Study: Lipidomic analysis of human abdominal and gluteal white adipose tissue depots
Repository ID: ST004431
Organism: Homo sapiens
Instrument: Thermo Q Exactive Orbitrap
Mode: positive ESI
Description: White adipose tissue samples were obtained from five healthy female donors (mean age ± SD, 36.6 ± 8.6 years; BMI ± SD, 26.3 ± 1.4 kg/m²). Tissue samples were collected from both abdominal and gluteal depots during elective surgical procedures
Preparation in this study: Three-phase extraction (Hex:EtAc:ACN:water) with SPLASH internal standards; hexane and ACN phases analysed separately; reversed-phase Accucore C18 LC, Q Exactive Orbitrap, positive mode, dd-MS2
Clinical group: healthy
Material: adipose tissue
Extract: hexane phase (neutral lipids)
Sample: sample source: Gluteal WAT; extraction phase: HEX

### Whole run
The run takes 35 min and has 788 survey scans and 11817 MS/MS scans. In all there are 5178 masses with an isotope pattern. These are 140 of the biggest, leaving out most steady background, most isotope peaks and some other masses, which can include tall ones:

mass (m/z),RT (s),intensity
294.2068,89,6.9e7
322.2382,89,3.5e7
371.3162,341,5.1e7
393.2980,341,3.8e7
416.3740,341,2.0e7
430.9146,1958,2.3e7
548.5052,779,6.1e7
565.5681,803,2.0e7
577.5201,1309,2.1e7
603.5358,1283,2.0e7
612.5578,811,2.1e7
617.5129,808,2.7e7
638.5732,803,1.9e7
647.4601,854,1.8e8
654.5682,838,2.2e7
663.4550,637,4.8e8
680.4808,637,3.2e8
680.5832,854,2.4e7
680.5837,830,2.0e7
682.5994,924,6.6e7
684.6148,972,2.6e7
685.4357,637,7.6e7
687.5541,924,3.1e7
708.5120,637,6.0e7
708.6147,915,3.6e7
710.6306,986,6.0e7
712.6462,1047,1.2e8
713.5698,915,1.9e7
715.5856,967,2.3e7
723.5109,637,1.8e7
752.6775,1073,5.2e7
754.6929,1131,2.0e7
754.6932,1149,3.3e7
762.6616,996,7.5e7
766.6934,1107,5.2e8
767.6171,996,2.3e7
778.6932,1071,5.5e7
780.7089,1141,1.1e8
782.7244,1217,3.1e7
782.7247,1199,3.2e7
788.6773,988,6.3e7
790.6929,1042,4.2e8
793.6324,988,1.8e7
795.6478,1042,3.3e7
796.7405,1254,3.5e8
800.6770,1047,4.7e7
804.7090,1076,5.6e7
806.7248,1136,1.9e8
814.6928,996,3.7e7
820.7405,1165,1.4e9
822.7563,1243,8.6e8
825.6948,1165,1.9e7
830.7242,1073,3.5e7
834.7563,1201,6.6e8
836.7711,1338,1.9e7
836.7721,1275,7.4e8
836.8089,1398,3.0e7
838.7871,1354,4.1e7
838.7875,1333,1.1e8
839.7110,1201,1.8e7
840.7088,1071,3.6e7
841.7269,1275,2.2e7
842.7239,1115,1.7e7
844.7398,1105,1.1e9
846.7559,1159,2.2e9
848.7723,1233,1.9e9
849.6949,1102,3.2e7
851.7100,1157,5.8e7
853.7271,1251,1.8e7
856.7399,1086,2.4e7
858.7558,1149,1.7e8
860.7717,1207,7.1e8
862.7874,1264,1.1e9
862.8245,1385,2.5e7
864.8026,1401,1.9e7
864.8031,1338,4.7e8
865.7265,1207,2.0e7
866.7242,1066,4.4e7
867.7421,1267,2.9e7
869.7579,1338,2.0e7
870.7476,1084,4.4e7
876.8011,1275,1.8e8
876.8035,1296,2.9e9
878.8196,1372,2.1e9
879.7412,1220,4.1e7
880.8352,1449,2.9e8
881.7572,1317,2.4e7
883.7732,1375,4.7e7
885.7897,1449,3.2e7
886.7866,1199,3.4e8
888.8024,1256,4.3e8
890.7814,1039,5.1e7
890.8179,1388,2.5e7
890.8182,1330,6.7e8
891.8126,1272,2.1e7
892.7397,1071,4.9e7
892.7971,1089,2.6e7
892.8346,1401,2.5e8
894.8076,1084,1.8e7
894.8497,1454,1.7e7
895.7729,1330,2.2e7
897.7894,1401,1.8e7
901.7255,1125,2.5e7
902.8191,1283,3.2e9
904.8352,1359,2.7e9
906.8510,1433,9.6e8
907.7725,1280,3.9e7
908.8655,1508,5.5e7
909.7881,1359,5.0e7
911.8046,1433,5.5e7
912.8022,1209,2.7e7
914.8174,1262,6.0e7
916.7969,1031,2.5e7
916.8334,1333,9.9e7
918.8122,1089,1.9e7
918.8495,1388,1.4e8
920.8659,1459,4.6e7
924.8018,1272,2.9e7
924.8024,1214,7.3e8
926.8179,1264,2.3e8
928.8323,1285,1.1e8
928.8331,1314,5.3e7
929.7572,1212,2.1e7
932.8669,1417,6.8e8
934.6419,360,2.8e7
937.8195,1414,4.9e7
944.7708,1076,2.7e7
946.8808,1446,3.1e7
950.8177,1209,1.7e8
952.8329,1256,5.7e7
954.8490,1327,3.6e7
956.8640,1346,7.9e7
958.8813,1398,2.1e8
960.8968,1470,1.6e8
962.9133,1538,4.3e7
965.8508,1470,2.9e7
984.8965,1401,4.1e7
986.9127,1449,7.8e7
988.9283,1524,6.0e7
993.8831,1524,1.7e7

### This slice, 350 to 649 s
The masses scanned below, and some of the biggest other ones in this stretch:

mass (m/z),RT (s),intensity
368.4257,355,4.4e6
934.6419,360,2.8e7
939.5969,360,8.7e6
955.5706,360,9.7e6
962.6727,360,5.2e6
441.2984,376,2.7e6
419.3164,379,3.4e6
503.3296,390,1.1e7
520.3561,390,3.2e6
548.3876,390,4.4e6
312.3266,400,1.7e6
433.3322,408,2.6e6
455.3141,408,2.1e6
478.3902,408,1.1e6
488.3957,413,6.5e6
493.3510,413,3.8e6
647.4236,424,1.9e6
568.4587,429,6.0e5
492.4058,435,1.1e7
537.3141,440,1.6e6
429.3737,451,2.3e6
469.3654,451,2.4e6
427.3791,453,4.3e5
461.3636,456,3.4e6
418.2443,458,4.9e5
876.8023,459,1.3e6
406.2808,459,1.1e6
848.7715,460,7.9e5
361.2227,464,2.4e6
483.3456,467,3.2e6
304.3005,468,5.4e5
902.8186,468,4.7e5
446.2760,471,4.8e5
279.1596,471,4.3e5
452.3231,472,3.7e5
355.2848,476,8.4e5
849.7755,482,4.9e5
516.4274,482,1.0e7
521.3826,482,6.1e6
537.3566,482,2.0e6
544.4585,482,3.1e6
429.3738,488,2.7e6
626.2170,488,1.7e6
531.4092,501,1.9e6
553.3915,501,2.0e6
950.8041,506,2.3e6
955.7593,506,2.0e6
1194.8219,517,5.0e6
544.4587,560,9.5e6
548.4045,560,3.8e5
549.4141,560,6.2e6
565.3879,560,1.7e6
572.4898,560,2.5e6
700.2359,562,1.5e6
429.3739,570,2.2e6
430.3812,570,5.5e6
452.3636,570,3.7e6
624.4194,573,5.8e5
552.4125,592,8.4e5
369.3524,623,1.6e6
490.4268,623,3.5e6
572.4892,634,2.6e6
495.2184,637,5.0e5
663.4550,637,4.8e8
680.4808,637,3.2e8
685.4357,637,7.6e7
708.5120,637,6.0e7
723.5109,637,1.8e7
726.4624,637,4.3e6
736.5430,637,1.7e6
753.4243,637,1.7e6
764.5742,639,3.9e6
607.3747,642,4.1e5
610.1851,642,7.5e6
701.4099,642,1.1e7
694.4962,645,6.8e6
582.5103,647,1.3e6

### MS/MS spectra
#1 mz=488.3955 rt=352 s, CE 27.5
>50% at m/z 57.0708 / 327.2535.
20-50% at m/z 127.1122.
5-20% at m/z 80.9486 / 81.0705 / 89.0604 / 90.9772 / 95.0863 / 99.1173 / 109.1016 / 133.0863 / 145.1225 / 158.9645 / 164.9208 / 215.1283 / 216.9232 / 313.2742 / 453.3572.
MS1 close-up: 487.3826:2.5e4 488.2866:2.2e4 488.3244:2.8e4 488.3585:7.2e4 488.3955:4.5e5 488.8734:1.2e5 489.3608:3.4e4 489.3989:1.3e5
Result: Best ion formula, uncertain: C27H54NO6+.
Peaks:
57.0708 C4H9+
81.0705 C6H9+
95.0863 C7H11+
99.1173 C7H15+
109.1016 C8H13+
127.1122 C8H15O+
145.1225 C8H17O2+
215.1283 C11H19O4+
313.2742 C19H37O3+
327.2535 C19H35O4+

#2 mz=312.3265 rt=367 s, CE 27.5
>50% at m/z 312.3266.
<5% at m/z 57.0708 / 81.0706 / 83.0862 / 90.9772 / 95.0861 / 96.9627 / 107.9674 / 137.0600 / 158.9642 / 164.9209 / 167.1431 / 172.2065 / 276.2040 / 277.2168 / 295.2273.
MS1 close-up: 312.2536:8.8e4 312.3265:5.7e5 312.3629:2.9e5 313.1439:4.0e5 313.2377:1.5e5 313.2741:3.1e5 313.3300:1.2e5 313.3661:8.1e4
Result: Best ion formula, uncertain: C20H42NO+. The call may need more than this one scan. The spectrum may be mixed.

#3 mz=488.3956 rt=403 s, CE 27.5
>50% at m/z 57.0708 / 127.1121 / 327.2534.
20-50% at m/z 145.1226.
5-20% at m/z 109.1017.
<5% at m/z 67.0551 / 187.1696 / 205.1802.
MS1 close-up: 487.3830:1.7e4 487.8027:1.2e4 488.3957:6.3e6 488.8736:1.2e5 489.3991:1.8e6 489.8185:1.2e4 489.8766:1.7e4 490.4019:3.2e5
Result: Composition C27H54NO6+; not identified further.
Peaks:
57.0708 C4H9+
67.0551 C5H7+
109.1017 C8H13+
127.1121 C8H15O+
145.1226 C8H17O2+
205.1802 C11H25O3+
327.2534 C19H35O4+

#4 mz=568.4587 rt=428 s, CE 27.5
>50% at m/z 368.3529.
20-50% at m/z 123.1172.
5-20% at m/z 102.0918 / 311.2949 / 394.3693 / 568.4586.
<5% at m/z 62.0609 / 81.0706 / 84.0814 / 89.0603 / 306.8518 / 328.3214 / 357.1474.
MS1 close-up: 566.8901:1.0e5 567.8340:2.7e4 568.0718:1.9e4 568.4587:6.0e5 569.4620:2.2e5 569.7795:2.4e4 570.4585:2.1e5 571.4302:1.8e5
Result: Ion C33H62NO6+, likely [M+H]+ of C33H61NO6; structure open. Class: Fatty Acyls.
Peaks:
81.0706 C6H9+
102.0918 C5H12NO+
311.2949 C20H39O2+
368.3529 C23H46NO2+
394.3693 C25H48NO2+
568.4586 C33H62NO6+ precursor
Possible structures for C33H61NO6 [M+H]+ (probability):
CCCCCCCCCCCCCCCCCC(=O)OCCN1C(C)(C)CC(OC(=O)CCC(=O)O)CC1(C)C (in silico), p=22%
something else, p=78%

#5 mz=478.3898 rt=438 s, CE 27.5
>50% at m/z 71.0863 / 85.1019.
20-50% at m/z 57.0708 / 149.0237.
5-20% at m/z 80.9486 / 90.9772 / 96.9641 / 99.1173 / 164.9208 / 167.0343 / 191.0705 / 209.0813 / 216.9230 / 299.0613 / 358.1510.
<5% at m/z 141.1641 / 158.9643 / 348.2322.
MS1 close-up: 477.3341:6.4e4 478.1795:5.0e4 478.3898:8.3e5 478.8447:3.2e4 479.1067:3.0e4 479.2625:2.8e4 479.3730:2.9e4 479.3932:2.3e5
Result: Ion C29H52NO4+, likely [M+NH4]+ of C29H48O4; structure open. Class: Benzene and substituted derivatives.
Peaks:
57.0708 C4H9+
71.0863 C5H11+
85.1019 C6H13+
99.1173 C7H15+
149.0237 C8H5O3+
167.0343 C8H7O4+
191.0705 C11H11O3+
209.0813 C11H13O4+
Possible structures for C29H48O4 [M+NH4]+ (probability):
1-O-decyl 2-O-undecyl benzene-1,2-dicarboxylate, CCCCCCCCCCCOC(=O)c1ccccc1C(=O)OCCCCCCCCCC, p=10%
2-O-octadecyl 1-O-propyl benzene-1,2-dicarboxylate, CCCCCCCCCCCCCCCCCCOC(=O)c1ccccc1C(=O)OCCC, p=5%
something else, p=85%

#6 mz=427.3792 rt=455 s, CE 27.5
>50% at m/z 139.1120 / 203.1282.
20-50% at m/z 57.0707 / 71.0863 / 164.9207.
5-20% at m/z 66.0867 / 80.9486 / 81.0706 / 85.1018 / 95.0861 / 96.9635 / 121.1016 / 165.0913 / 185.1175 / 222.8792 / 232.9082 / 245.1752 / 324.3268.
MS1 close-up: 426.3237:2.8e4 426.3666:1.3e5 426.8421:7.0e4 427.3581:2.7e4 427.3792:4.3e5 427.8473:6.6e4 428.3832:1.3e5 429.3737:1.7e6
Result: Ion C26H51O4+, likely [M+H]+ of C26H50O4; structure open. Class: Fatty Acyls.
Peaks:
57.0707 C4H9+
71.0863 C5H11+
81.0706 C6H9+
85.1018 C6H13+
95.0861 C7H11+
139.1120 C9H15O+
165.0913 C10H13O2+
185.1175 C10H17O3+
203.1282 C10H19O4+
245.1752 C13H25O4+
Possible structures for C26H50O4 [M+H]+ (probability):
Dioctyl sebacate, CCCCCCCCOC(=O)CCCCCCCCC(=O)OCCCCCCCC, p=18%
bis(6-methylheptyl) decanedioate, CC(C)CCCCCOC(=O)CCCCCCCCC(=O)OCCCCCC(C)C, p=8%
bis (2ethylhexyl) sebacate, CCCCC(CC)COC(=O)CCCCCCCCC(=O)OCC(CC)CCCC, p=6%
something else, p=68%

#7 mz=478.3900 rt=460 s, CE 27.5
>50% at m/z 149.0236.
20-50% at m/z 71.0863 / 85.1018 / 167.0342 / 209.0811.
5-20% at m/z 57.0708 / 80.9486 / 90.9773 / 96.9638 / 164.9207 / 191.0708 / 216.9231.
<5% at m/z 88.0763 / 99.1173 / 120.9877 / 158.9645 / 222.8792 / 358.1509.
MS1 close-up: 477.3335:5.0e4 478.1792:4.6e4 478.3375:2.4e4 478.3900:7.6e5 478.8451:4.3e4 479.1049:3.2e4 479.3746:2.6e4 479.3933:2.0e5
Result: Ion C29H52NO4+, likely [M+NH4]+ of C29H48O4; structure open. Class: Benzene and substituted derivatives.
Peaks:
57.0708 C4H9+
71.0863 C5H11+
85.1018 C6H13+
149.0236 C8H5O3+
167.0342 C8H7O4+
191.0708 C11H11O3+
209.0811 C11H13O4+
Possible structures for C29H48O4 [M+NH4]+ (probability):
1-O-decyl 2-O-undecyl benzene-1,2-dicarboxylate, CCCCCCCCCCCOC(=O)c1ccccc1C(=O)OCCCCCCCCCC, p=10%
2-O-octadecyl 1-O-propyl benzene-1,2-dicarboxylate, CCCCCCCCCCCCCCCCCCOC(=O)c1ccccc1C(=O)OCCC, p=5%
something else, p=85%

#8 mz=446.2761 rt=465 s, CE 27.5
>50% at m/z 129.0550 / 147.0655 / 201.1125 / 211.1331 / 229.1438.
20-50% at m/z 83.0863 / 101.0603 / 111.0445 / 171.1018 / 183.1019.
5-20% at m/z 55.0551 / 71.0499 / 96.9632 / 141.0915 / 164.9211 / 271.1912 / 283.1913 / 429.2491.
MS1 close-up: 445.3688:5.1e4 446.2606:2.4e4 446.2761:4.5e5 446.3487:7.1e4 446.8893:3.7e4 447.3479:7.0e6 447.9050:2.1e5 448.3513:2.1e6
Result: Ion C22H40NO8+, likely [M+NH4]+ of C22H36O8; structure open.
Peaks:
55.0551 C4H7+
71.0499 C4H7O+
83.0863 C6H11+
101.0603 C5H9O2+
111.0445 C6H7O2+
129.0550 C6H9O3+
141.0915 C8H13O2+
147.0655 C6H11O4+
171.1018 C9H15O3+
183.1019 C10H15O3+
201.1125 C10H17O4+
211.1331 C12H19O3+
229.1438 C12H21O4+
271.1912 C15H27O4+
283.1913 C16H27O4+
429.2491 C22H37O8+ (loss of NH3)
Possible structures for C22H36O8 [M+NH4]+ (probability):
O=C1CCCCC(=O)OCCCCOC(=O)CCCCC(=O)OCCCCCCO1 (in silico), p=9%
CC1(C)COC(=O)CCCCC(=O)OCC(C)(C)COC(=O)CCCCC(=O)OC1, p=4%
O=C1CCCCCCC(=O)OCCCCOC(=O)CCCCC(=O)OCCCCO1 (in silico), p=3%
something else, p=84%

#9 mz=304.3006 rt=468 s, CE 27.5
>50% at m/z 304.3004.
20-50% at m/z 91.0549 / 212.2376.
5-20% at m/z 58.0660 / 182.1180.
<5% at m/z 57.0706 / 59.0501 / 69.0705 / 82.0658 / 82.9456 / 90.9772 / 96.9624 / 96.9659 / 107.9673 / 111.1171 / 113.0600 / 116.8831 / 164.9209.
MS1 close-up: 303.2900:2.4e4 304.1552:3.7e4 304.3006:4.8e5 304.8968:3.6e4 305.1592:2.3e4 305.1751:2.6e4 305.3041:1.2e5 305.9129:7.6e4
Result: [M]+ of C21H38N: Benzododecinium, CCCCCCCCCCCC[N+](C)(C)Cc1ccccc1, or an isomer much like it. Class: Benzene and substituted derivatives.
Peaks:
58.0660 C3H8N+
91.0549 C7H7+
111.1171 C8H15+
212.2376 C14H30N+ (loss of C7H8)
304.3004 C21H38N+ precursor

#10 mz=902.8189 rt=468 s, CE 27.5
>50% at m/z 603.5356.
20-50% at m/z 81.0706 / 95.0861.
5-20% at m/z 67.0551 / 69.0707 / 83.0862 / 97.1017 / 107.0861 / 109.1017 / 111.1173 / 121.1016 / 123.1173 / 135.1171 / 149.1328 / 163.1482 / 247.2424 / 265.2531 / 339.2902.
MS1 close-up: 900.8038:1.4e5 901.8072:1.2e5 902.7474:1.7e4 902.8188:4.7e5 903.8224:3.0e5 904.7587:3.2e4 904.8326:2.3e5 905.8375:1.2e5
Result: [M+NH4]+ of TG 54:3, C57H104O6 (rule-based lipid annotation).
Peaks:
67.0551 C5H7+
69.0707 C5H9+
81.0706 C6H9+
83.0862 C6H11+
95.0861 C7H11+
97.1017 C7H13+
107.0861 C8H11+
109.1017 C8H13+
111.1173 C8H15+
163.1482 C12H19+
247.2424 C18H31+
265.2531 C18H33O+
339.2902 C21H39O3+
603.5356 C39H71O4+

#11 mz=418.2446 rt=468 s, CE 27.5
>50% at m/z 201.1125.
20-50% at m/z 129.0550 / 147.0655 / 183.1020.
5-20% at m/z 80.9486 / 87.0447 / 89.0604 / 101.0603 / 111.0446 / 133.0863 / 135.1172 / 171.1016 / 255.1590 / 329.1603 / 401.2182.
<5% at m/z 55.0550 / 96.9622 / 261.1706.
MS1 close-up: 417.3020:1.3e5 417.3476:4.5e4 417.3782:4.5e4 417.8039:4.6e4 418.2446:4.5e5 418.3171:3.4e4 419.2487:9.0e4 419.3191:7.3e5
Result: Composition C20H36NO8+; not identified further.
Peaks:
55.0550 C4H7+
87.0447 C4H7O2+
89.0604 C4H9O2+
101.0603 C5H9O2+
111.0446 C6H7O2+
129.0550 C6H9O3+
133.0863 C6H13O3+
147.0655 C6H11O4+
171.1016 C9H15O3+
183.1020 C10H15O3+
201.1125 C10H17O4+
261.1706 C13H25O5+
329.1603 C16H25O7+ (loss of C4H11NO)
401.2182 C20H33O8+ (loss of NH3)

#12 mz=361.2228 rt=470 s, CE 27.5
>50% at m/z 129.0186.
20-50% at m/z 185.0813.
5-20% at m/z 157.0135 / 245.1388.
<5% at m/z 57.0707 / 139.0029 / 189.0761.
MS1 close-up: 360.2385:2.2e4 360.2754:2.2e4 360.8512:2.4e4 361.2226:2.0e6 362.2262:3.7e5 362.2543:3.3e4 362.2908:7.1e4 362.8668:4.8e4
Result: [M+H]+, C18H32O7, C(CC)COC(=O)C(O)(CC(=O)OCCCC)CC(=O)OCCCC, Tributyl citrate [level 2]. Compound class: Carboxylic acids and derivatives.
Peaks:
57.0707 C4H9+ (*CCCC)
129.0186 C5H5O4+
157.0135 C6H5O5+
185.0813 C9H13O4+

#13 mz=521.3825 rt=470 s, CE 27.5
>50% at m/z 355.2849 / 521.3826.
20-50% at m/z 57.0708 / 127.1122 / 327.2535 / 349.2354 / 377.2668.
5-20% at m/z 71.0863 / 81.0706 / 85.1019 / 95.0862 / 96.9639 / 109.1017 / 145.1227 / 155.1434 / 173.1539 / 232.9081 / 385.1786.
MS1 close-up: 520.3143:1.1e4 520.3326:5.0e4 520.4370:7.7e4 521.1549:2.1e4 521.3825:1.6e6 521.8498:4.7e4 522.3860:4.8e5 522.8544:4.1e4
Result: Ion C29H54NaO6+, likely [M+Na]+ of C29H54O6; structure open. Class: Glycerolipids.
Peaks:
57.0708 C4H9+
71.0863 C5H11+
81.0706 C6H9+
85.1019 C6H13+
95.0862 C7H11+
109.1017 C8H13+
127.1122 C8H15O+
145.1227 C8H17O2+
155.1434 C10H19O+
173.1539 C10H21O2+
327.2535 C19H35O4+
349.2354 C19H34NaO4+
377.2668 C21H38NaO4+
521.3826 C29H54NaO6+ precursor

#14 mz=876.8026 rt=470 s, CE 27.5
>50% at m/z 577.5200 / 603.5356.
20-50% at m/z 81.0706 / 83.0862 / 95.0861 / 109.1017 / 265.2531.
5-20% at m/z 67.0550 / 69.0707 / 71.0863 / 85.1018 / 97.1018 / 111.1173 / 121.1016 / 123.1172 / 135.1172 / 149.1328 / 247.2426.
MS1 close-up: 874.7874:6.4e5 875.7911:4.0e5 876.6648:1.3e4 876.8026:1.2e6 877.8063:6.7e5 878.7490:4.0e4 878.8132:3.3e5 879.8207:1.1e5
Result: [M+NH4]+ of TG 52:2, C55H102O6 (rule-based lipid annotation).
Peaks:
67.0550 C5H7+
69.0707 C5H9+
71.0863 C5H11+
81.0706 C6H9+
83.0862 C6H11+
85.1018 C6H13+
95.0861 C7H11+
97.1018 C7H13+
109.1017 C8H13+
111.1173 C8H15+
247.2426 C18H31+
265.2531 C18H33O+
577.5200 C37H69O4+
603.5356 C39H71O4+

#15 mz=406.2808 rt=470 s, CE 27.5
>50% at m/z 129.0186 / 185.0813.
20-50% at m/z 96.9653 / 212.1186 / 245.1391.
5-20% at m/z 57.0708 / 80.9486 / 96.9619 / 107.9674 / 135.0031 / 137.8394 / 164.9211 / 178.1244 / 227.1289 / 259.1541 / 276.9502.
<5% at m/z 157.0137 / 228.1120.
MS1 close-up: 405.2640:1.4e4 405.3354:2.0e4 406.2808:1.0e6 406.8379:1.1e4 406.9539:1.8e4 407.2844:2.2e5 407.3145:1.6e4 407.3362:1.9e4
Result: Ion C20H40NO7+, likely [M+NH4]+ of C20H36O7; structure open. Class: Carboxylic acids and derivatives.
Peaks:
57.0708 C4H9+
129.0186 C5H5O4+
157.0137 C6H5O5+
178.1244 C11H16NO+
185.0813 C9H13O4+
245.1391 C12H21O5+
Possible structures for C20H36O7 [M+NH4]+ (probability):
CCCCCCOC(=O)C(O)(CC(=O)OCCCC)CC(=O)OCCCC, p=20%
CCCCCCOC(=O)CC(O)(CC(=O)OCCCC)C(=O)OCCCC (in silico), p=12%
something else, p=68%

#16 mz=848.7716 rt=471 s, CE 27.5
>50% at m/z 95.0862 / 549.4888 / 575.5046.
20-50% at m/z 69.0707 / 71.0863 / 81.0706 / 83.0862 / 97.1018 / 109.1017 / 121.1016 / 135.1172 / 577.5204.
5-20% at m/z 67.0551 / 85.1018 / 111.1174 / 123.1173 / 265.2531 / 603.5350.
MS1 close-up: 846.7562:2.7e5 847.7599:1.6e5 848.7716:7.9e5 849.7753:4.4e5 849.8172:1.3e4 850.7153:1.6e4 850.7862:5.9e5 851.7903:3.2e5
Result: Lipid: TG 50:2 (C53H98O6, [M+NH4]+). Sum composition; the individual chains are not resolved.
Peaks:
67.0551 C5H7+
69.0707 C5H9+
71.0863 C5H11+
81.0706 C6H9+
83.0862 C6H11+
85.1018 C6H13+
95.0862 C7H11+
97.1018 C7H13+
109.1017 C8H13+
111.1174 C8H15+
265.2531 C18H33O+
549.4888 C35H65O4+
575.5046 C37H67O4+
577.5204 C37H69O4+

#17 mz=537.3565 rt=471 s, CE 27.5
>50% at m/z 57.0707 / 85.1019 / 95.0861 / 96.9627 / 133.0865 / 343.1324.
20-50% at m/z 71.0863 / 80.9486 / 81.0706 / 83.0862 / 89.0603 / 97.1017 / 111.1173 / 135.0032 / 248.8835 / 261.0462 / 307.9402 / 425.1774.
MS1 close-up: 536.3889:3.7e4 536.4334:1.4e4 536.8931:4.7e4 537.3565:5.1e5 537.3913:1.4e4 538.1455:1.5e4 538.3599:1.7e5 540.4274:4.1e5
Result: Appears at about the same time as scan 13, and the two masses fit one molecule, C29H54O6, as [M+Na]+ there and [M+K]+ here. So this ion is probably C29H54KO6+.
Peaks:
57.0707 C4H9+
71.0863 C5H11+
81.0706 C6H9+
83.0862 C6H11+
85.1019 C6H13+
95.0861 C7H11+
97.1017 C7H13+
111.1173 C8H15+

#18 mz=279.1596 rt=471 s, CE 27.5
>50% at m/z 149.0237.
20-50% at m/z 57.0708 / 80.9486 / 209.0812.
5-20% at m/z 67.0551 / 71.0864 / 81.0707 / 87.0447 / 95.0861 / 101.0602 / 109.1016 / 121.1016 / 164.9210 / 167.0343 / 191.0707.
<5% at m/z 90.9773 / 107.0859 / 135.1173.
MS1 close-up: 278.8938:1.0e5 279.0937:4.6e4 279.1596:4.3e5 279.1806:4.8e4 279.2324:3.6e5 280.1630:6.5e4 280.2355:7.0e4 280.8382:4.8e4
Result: Ion C16H23O4+, likely [M+H]+ of C16H22O4; structure open. Class: Benzene and substituted derivatives.
Peaks:
57.0708 C4H9+
67.0551 C5H7+
71.0864 C5H11+
81.0707 C6H9+
87.0447 C4H7O2+
95.0861 C7H11+
101.0602 C5H9O2+
107.0859 C8H11+
109.1016 C8H13+
149.0237 C8H5O3+
167.0343 C8H7O4+
191.0707 C11H11O3+ (loss of C5H12O)
209.0812 C11H13O4+ (loss of C5H10)
Possible structures for C16H22O4 [M+H]+ (probability):
2-O-pentan-2-yl 1-O-propyl benzene-1,2-dicarboxylate, CCCOC(=O)c1ccccc1C(=O)OC(C)CCC, p=6%
Dibutyl phthalate, CCCCOC(=O)c1ccccc1C(=O)OCCCC, p=4%
Diisobutyl phthalate, CC(C)COC(=O)c1ccccc1C(=O)OCC(C)C, p=3%
something else, p=87%

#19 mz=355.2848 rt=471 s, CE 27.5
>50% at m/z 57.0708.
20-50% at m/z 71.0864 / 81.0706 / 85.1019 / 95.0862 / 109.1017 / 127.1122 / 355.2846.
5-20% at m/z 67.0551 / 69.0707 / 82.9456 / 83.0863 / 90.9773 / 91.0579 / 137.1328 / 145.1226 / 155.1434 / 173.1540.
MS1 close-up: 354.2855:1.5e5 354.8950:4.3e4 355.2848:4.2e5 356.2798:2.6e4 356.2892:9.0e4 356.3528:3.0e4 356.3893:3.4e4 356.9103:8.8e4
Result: Composition C21H39O4+; not identified further. May be an in-source fragment.
Peaks:
57.0708 C4H9+
67.0551 C5H7+
69.0707 C5H9+
71.0864 C5H11+
81.0706 C6H9+
83.0863 C6H11+
85.1019 C6H13+
95.0862 C7H11+
109.1017 C8H13+
127.1122 C8H15O+
145.1226 C8H17O2+
155.1434 C10H19O+
173.1540 C10H21O2+
355.2846 C21H39O4+ precursor

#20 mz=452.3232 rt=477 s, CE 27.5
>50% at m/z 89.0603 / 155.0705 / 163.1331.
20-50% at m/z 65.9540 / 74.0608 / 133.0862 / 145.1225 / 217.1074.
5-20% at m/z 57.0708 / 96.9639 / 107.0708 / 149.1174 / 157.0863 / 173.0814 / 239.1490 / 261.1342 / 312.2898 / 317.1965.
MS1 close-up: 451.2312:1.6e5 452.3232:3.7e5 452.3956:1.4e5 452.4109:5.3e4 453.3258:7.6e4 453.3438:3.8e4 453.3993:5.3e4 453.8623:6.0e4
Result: Composition C22H46NO8+; not identified further.
Peaks:
57.0708 C4H9+
89.0603 C4H9O2+
107.0708 C4H11O3+
133.0862 C6H13O3+
145.1225 C8H17O2+
155.0705 C8H11O3+
157.0863 C8H13O3+
163.1331 C8H19O3+
173.0814 C8H13O4+
217.1074 C10H17O5+

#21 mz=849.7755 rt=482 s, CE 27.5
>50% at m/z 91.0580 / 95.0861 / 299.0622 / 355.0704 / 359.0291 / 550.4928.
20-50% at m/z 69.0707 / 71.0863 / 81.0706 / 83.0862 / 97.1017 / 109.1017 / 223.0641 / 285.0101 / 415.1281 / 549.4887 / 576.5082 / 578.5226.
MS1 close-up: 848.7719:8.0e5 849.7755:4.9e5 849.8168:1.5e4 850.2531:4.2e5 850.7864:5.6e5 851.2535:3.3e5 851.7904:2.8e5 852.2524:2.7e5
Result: Composition C53H102NO6+; not identified further. What was isolated is the M+1 isotope of that ion.

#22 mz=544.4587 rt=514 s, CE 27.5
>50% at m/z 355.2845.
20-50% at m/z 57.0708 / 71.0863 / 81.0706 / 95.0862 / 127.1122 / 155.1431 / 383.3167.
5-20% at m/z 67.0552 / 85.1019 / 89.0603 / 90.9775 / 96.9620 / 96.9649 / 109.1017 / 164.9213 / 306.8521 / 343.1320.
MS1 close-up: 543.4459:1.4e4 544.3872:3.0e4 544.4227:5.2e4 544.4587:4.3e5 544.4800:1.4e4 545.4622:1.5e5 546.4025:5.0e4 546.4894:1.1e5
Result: Composition C31H62NO6+; not identified further. Class: Glycerolipids.
Peaks:
57.0708 C4H9+
67.0552 C5H7+
71.0863 C5H11+
81.0706 C6H9+
85.1019 C6H13+
95.0862 C7H11+
109.1017 C8H13+
127.1122 C8H15O+
155.1431 C10H19O+
383.3167 C23H43O4+

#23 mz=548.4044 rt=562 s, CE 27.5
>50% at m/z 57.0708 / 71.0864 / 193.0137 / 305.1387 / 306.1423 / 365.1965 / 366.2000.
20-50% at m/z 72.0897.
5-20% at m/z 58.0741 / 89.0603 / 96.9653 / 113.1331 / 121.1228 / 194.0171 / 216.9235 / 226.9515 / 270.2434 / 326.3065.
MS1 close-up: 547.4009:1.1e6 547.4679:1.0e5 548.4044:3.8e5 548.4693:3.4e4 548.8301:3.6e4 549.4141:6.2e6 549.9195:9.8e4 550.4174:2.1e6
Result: Composition C33H55O6+; not identified further. Class: Benzene and substituted derivatives. What was isolated is the M+1 isotope of that ion.

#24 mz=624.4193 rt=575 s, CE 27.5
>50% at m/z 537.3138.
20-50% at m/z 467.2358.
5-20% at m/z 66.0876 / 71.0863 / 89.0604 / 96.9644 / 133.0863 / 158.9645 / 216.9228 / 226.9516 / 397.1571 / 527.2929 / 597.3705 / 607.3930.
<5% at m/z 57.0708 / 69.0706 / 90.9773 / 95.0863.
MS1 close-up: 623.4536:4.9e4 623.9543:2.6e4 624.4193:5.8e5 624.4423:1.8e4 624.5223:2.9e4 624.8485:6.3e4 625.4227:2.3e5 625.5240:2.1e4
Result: Composition C38H59NO4P+; not identified further. Another ion of the same compound would help confirm this.
Peaks:
57.0708 C4H9+
69.0706 C5H9+
71.0863 C5H11+
95.0863 C7H11+
397.1571 C23H26O4P+
467.2358 C28H36O4P+
537.3138 C33H46O4P+ (loss of C5H13N)
607.3930 C38H56O4P+ (loss of NH3)

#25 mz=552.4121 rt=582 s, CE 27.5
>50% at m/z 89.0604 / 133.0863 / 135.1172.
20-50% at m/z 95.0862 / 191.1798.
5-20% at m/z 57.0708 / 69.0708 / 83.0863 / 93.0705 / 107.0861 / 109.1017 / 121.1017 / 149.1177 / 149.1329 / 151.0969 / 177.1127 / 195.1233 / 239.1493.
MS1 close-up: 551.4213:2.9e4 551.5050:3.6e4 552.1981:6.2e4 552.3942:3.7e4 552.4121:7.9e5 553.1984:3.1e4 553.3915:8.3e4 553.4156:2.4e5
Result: Best ion formula, uncertain: C28H58NO9+.
Peaks:
57.0708 C4H9+
69.0708 C5H9+
83.0863 C6H11+
89.0604 C4H9O2+
93.0705 C7H9+
95.0862 C7H11+
107.0861 C8H11+
109.1017 C8H13+
133.0863 C6H13O3+
151.0969 C6H15O4+
177.1127 C8H17O4+
191.1798 C14H23+
195.1233 C8H19O5+
239.1493 C10H23O6+

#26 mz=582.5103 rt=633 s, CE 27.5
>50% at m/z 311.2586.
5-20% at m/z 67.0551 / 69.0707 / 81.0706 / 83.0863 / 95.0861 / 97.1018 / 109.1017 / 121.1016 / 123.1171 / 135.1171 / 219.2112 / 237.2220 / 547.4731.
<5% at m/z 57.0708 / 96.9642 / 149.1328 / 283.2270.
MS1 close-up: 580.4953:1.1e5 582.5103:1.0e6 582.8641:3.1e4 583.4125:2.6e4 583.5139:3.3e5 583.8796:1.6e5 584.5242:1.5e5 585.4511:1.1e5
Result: Level 3: DG 16:1_16:1 | C35H64O5 | [M+NH4]+. Chain lengths come from the fragments; sn-positions and double-bond positions are open.
Peaks:
57.0708 C4H9+
67.0551 C5H7+
69.0707 C5H9+
81.0706 C6H9+
83.0863 C6H11+
95.0861 C7H11+
97.1018 C7H13+
109.1017 C8H13+
219.2112 C16H27+
237.2220 C16H29O+
311.2586 C19H35O3+
547.4731 C35H63O4+ (loss of H2O + NH3)

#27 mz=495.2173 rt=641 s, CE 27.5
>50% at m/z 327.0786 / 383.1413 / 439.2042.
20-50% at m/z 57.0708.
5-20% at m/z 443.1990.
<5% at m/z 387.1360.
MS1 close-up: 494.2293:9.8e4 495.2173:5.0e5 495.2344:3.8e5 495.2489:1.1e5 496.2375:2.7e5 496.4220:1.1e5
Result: Small ions: 57.0708 C4H9+. Tentative formulas, best first: C24H35N2O7S+, score 0.34.

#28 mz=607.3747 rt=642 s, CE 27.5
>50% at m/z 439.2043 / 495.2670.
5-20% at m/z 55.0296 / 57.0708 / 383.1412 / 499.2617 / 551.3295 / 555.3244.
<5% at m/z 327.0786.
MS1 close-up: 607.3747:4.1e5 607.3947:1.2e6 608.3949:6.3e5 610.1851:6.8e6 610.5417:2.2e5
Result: Small ions: 57.0708 C4H9+, 55.0296 C2H3N2+. The spectrum may be mixed.

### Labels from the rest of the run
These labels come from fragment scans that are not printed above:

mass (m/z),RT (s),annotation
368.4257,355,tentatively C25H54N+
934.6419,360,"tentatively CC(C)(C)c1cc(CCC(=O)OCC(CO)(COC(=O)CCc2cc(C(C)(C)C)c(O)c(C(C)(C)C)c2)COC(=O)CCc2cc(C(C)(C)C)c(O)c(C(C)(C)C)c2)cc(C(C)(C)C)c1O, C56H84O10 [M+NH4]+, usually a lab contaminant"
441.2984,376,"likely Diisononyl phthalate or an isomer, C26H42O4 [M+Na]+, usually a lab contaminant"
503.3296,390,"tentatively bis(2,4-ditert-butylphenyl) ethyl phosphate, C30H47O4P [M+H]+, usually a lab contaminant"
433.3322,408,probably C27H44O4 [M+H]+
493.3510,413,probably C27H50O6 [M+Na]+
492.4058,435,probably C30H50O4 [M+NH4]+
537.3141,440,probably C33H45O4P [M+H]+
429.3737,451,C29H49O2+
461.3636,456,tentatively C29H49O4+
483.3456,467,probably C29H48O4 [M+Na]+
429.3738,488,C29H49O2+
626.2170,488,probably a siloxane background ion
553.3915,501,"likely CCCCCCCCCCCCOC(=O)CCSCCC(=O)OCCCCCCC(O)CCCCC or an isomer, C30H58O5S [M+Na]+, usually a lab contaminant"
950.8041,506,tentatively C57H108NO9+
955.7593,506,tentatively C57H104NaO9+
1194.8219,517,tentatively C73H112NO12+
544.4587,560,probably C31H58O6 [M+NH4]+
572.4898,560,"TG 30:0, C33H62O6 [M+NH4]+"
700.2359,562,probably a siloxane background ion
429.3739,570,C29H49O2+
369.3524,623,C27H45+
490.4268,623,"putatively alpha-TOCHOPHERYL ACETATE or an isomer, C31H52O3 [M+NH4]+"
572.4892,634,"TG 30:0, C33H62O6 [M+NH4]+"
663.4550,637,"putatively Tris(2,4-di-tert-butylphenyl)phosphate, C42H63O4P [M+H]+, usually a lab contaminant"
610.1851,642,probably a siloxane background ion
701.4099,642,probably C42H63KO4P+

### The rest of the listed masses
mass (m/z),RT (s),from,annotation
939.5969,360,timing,"probably [M+Na]+ of the molecule that gives 934.6419 (C56H84O10), usually a lab contaminant"
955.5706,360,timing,"probably [M+K]+ of the molecule that gives 934.6419 (C56H84O10), usually a lab contaminant"
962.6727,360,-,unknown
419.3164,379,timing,"probably [M+H]+ of the molecule that gives 441.2984 (likely Diisononyl phthalate or an isomer), usually a lab contaminant"
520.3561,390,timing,"probably [M+NH4]+ of the molecule that gives 503.3296 (tentatively bis(2,4-ditert-butylphenyl) ethyl phosphate), usually a lab contaminant"
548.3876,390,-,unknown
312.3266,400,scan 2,tentatively C20H42NO+ (the spectrum may be mixed)
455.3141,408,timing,probably [M+Na]+ of the molecule that gives 433.3322 (C27H44O4)
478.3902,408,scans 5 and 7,probably C29H48O4 [M+NH4]+
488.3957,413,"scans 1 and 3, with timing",probably [M+NH4]+ of the molecule that gives 493.3510 (C27H50O6)
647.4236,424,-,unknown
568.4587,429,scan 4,probably C33H61NO6 [M+H]+
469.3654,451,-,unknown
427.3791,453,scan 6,probably C26H50O4 [M+H]+
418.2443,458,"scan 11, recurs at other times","C20H36NO8+ (perhaps background, or a peak's tail)"
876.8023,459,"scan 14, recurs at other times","TG 52:2, C55H102O6 [M+NH4]+ (perhaps background, or a peak's tail)"
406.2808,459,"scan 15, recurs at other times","probably C20H36O7 [M+NH4]+ (perhaps background, or a peak's tail)"
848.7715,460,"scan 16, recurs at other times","TG 50:2, C53H98O6 [M+NH4]+ (perhaps background, or a peak's tail)"
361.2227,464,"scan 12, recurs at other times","putatively Tributyl citrate, C18H32O7 [M+H]+, usually a lab contaminant (perhaps background, or a peak's tail)"
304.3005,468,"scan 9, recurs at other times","Benzododecinium or an isomer, C21H38N [M]+, usually a lab contaminant (perhaps background, or a peak's tail)"
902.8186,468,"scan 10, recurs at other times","TG 54:3, C57H104O6 [M+NH4]+ (perhaps background, or a peak's tail)"
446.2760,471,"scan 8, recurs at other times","probably C22H36O8 [M+NH4]+ (perhaps background, or a peak's tail)"
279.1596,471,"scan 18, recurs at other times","probably C16H22O4 [M+H]+ (perhaps background, or a peak's tail)"
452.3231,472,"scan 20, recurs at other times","C22H46NO8+ (perhaps background, or a peak's tail)"
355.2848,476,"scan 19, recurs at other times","C21H39O4+ (perhaps background, or a peak's tail)"
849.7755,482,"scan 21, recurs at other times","perhaps an isotope peak of C53H102NO6+ (perhaps background, or a peak's tail)"
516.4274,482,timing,probably [M+NH4]+ of the molecule that gives 521.3826 (C29H54O6)
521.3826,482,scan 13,probably C29H54O6 [M+Na]+
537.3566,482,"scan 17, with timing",probably [M+K]+ of the molecule that gives 521.3826 (C29H54O6)
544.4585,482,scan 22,C31H62NO6+
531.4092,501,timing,"probably [M+H]+ of the molecule that gives 553.3915 (likely CCCCCCCCCCCCOC(=O)CCSCCC(=O)OCCCCCCC(O)CCCCC or an isomer), usually a lab contaminant"
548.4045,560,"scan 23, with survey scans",probably an isotope peak of 547.4009
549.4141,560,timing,probably [M+Na]+ of the molecule that gives 544.4587 (C31H58O6)
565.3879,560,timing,probably [M+K]+ of the molecule that gives 544.4587 (C31H58O6)
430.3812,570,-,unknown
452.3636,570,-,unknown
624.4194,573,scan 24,probably C38H59NO4P+
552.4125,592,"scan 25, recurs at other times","tentatively C28H58NO9+ (perhaps background, or a peak's tail)"
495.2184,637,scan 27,unknown
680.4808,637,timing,"probably [M+NH4]+ of the molecule that gives 663.4550 (putatively Tris(2,4-di-tert-butylphenyl)phosphate), usually a lab contaminant"
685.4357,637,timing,"probably [M+Na]+ of the molecule that gives 663.4550 (putatively Tris(2,4-di-tert-butylphenyl)phosphate), usually a lab contaminant"
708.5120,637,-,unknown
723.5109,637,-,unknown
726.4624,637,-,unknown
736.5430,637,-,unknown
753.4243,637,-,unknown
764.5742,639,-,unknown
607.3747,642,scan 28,unknown
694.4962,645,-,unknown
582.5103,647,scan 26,"DG 16:1_16:1, C35H64O5 [M+NH4]+"

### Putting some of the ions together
- At 360 s, 3 masses probably come from one molecule, tentatively CC(C)(C)c1cc(CCC(=O)OCC(CO)(COC(=O)CCc2cc(C(C)(C)C)c(O)c(C(C)(C)C)c2)COC(=O)CCc2cc(C(C)(C)C)c(O)c(C(C)(C)C)c2)cc(C(C)(C)C)c1O (C56H84O10), usually a lab contaminant: 934.6419 [M+NH4]+, 939.5969 [M+Na]+ and 955.5706 [M+K]+.
- At 376 s, 2 masses probably come from one molecule, likely Diisononyl phthalate or an isomer (C26H42O4), usually a lab contaminant: 441.2984 [M+Na]+ and 419.3164 [M+H]+.
- At 390 s, 2 masses probably come from one molecule, tentatively bis(2,4-ditert-butylphenyl) ethyl phosphate (C30H47O4P), usually a lab contaminant: 503.3296 [M+H]+ and 520.3561 [M+NH4]+.
- At 408 s, 2 masses probably come from one molecule, C27H44O4: 433.3322 [M+H]+ and 455.3141 [M+Na]+.
- At 413 s, 2 masses probably come from one molecule, C27H50O6: 493.3510 [M+Na]+ and 488.3957 [M+NH4]+.
- At 482 s, 3 masses probably come from one molecule, C29H54O6: 521.3826 [M+Na]+, 516.4274 [M+NH4]+ and 537.3566 [M+K]+.
- At 501 s, 2 masses probably come from one molecule, likely CCCCCCCCCCCCOC(=O)CCSCCC(=O)OCCCCCCC(O)CCCCC or an isomer (C30H58O5S), usually a lab contaminant: 553.3915 [M+Na]+ and 531.4092 [M+H]+.
- At 560 s, 3 masses probably come from one molecule, C31H58O6: 544.4587 [M+NH4]+, 549.4141 [M+Na]+ and 565.3879 [M+K]+.
- At 637 s, 3 masses probably come from one molecule, putatively Tris(2,4-di-tert-butylphenyl)phosphate (C42H63O4P), usually a lab contaminant: 663.4550 [M+H]+, 685.4357 [M+Na]+ and 680.4808 [M+NH4]+.